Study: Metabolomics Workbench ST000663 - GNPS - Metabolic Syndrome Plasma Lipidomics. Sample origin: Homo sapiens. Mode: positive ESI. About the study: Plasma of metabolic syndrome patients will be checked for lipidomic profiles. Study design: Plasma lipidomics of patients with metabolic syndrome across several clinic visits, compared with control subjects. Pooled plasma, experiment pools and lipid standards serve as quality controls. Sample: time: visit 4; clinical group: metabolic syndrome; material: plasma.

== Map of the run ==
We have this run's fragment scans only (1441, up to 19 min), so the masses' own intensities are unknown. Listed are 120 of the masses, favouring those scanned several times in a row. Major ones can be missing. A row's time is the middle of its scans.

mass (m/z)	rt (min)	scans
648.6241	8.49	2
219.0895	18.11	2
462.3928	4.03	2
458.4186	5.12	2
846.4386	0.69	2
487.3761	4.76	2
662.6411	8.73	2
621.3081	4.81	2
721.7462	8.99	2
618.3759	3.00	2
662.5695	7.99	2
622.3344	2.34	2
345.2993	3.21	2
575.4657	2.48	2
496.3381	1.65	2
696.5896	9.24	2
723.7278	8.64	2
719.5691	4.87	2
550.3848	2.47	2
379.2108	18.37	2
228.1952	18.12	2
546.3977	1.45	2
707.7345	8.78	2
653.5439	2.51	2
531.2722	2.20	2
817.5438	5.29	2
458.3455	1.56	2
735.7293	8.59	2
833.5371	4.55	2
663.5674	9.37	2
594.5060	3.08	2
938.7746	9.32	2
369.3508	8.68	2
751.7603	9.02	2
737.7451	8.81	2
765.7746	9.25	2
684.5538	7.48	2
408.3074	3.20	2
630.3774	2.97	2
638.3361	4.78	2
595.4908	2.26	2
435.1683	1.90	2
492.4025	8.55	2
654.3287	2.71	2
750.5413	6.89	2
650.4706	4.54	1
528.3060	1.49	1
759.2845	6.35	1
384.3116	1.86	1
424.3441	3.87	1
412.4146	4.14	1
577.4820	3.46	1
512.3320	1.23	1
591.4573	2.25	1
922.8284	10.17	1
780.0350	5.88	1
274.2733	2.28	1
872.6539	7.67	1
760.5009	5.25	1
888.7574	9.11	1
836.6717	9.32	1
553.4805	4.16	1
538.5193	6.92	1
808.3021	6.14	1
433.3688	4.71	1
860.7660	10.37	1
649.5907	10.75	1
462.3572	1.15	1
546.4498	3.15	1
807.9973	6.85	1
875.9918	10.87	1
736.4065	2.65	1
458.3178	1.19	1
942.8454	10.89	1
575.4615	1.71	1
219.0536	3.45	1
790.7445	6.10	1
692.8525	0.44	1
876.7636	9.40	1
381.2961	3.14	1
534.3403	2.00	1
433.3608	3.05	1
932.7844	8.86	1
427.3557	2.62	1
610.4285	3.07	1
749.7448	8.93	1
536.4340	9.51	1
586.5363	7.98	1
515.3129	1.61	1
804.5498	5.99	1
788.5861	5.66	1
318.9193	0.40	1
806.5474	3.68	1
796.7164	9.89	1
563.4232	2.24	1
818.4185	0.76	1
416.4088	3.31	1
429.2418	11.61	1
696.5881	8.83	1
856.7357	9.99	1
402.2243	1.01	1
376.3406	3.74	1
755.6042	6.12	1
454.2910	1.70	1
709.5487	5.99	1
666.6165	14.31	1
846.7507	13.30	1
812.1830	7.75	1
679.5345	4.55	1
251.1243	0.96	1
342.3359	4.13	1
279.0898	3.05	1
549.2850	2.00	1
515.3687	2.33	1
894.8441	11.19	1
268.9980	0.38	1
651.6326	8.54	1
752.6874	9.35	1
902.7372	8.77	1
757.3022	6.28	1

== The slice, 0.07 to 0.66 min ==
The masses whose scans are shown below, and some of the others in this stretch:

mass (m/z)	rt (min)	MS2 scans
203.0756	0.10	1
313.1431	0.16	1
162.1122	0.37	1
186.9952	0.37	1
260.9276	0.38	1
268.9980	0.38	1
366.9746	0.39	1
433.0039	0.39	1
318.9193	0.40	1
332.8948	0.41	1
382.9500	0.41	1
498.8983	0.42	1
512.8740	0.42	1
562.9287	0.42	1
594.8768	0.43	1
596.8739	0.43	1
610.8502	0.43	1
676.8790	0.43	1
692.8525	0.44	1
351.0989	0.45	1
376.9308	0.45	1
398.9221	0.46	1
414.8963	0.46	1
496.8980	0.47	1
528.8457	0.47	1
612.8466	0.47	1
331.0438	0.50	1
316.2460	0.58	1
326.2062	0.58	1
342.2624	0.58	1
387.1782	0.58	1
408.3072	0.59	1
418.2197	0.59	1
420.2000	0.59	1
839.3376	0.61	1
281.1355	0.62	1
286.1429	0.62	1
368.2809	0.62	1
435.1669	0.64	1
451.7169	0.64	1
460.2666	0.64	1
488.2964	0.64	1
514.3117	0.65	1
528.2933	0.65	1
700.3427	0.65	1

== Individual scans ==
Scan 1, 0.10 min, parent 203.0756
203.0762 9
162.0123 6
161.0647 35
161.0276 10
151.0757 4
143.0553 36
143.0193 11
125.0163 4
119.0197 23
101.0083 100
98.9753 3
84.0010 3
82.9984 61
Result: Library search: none. No formula scored well. Precursor loses C2H2O to 161.0647, C2H4O2 to 143.0553.

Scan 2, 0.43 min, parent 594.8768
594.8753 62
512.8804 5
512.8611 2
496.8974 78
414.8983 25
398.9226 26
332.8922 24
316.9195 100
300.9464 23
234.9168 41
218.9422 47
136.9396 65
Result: Likely inorganic or metal-containing ion.

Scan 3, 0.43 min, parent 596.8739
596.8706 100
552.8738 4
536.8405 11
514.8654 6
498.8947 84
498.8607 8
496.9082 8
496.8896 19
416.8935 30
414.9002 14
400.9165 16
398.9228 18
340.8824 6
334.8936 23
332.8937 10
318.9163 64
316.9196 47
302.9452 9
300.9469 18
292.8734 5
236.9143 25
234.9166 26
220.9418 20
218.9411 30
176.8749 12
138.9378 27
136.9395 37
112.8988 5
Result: Likely inorganic or metal-containing ion.

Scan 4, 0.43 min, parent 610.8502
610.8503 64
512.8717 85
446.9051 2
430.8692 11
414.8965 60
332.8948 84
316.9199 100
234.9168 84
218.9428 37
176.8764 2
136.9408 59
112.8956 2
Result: Likely inorganic or metal-containing ion.

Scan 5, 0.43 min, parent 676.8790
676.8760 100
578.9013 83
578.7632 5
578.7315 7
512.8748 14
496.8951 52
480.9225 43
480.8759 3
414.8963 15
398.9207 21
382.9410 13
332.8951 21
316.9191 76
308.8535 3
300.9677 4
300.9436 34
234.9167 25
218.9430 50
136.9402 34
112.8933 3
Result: Likely inorganic or metal-containing ion.

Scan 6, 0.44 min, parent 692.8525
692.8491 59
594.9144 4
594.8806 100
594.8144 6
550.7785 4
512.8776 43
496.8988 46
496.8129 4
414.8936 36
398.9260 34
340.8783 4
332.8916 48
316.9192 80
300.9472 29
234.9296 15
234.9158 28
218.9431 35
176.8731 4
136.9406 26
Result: Likely inorganic or metal-containing ion.

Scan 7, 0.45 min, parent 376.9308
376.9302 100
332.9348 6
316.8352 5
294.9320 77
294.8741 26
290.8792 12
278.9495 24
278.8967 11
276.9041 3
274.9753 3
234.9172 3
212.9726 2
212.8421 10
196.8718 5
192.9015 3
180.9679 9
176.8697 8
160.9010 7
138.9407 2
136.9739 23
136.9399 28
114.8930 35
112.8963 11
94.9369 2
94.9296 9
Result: Likely inorganic or metal-containing ion.

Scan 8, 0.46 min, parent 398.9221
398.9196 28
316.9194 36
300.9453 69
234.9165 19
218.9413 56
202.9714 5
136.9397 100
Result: Likely inorganic or metal-containing ion.

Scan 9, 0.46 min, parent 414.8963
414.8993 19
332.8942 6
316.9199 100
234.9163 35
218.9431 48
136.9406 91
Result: Likely inorganic or metal-containing ion.

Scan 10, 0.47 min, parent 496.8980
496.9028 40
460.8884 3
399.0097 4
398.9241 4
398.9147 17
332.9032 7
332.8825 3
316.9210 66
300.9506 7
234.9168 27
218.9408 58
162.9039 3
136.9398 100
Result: Likely inorganic or metal-containing ion.

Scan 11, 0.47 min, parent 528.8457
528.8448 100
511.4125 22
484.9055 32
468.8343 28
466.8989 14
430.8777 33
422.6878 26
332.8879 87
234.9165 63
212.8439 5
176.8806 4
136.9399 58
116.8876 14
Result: Likely inorganic or metal-containing ion.

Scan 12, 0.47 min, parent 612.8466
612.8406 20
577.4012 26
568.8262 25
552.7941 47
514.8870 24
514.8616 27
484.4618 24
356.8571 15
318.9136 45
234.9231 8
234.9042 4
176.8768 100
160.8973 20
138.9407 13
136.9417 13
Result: Likely inorganic or metal-containing ion. A better scan would help confirm this.

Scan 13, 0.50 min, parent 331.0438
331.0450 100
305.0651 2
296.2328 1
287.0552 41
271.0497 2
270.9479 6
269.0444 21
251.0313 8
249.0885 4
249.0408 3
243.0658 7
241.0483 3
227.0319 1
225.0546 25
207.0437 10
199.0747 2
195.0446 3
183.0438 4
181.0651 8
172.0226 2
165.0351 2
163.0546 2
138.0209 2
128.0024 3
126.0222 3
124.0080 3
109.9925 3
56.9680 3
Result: Likely calcium adduct ion: CaC10H15N2O8+. A better scan would help confirm this.

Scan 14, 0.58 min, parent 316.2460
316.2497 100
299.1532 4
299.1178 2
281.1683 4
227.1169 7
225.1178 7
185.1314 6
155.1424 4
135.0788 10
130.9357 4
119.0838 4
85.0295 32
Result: Ion formula probably C17H34NO4+.
Annotated peaks:
- 85.0295 = C4H5O2+
- 155.1424 = C10H19O+
- 185.1314 = C14H17+
- 316.2497 = C17H34NO4+ precursor

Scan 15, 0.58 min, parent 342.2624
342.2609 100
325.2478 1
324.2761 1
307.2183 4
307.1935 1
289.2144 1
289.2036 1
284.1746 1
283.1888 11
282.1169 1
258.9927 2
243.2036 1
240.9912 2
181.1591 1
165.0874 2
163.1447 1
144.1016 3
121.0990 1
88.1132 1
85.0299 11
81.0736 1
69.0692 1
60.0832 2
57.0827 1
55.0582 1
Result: The ion is C19H36NO4+.

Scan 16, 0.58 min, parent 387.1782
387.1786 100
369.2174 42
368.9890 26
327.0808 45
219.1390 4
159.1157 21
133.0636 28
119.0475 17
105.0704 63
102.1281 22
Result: Ion formula probably C22H27O6+.

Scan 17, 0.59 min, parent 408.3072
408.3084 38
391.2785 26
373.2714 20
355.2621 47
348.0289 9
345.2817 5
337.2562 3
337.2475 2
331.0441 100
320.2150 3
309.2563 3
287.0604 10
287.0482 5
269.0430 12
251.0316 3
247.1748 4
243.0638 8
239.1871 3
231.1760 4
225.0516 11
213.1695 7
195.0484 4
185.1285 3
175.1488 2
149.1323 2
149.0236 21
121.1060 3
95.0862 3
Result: Ion formula probably C24H42NO4+. A better scan would help confirm this.

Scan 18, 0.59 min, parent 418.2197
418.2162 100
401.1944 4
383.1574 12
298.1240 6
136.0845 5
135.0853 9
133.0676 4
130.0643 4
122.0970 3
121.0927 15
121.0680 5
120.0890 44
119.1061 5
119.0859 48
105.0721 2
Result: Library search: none. No formula scored well. Small ions: 119.1061 C6H15O2+, 119.0859 C9H11+.

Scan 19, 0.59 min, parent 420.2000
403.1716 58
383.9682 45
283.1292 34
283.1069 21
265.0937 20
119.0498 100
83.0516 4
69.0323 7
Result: Ion formula probably C22H30NO7+.
Annotated peaks:
- 69.0323 = C4H5O+
- 119.0498 = C8H7O+
- 265.0937 = C13H15NO5+•
- 283.1069 = C13H17NO6+•

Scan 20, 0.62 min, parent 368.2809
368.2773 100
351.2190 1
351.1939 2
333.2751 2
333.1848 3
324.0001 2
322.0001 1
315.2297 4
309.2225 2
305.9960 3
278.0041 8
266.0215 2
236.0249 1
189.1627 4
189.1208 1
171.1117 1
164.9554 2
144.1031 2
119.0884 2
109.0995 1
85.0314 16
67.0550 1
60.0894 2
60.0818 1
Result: Ion formula probably C21H38NO4+. A better scan would help confirm this.

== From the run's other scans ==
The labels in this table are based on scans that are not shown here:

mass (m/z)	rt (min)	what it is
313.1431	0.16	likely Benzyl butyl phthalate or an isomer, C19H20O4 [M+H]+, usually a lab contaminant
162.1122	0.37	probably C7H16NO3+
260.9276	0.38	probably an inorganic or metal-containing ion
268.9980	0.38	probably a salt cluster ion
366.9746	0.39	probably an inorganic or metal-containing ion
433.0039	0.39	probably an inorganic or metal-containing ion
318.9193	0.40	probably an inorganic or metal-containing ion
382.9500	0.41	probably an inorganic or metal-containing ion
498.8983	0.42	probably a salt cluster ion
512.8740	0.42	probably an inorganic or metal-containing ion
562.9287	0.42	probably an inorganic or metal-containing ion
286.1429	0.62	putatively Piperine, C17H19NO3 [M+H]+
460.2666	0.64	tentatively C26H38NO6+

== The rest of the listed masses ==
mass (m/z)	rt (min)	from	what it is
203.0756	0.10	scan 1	unknown
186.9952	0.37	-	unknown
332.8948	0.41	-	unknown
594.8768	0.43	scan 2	probably an inorganic or metal-containing ion
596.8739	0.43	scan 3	probably an inorganic or metal-containing ion
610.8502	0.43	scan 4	probably an inorganic or metal-containing ion
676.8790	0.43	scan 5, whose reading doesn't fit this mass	unknown
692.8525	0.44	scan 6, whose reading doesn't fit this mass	unknown
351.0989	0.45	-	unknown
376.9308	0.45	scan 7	probably an inorganic or metal-containing ion
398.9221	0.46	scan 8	probably an inorganic or metal-containing ion
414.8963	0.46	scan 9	probably an inorganic or metal-containing ion
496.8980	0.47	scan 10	probably an inorganic or metal-containing ion
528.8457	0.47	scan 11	probably an inorganic or metal-containing ion
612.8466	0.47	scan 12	probably an inorganic or metal-containing ion
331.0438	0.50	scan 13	probably a calcium adduct ion
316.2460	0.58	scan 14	tentatively C17H34NO4+
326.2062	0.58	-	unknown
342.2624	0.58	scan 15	probably C19H36NO4+
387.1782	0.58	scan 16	tentatively C22H27O6+
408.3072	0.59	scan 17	tentatively C24H42NO4+
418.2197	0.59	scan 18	unknown
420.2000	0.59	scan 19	tentatively C22H30NO7+
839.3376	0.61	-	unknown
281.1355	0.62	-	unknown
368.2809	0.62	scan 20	tentatively C21H38NO4+
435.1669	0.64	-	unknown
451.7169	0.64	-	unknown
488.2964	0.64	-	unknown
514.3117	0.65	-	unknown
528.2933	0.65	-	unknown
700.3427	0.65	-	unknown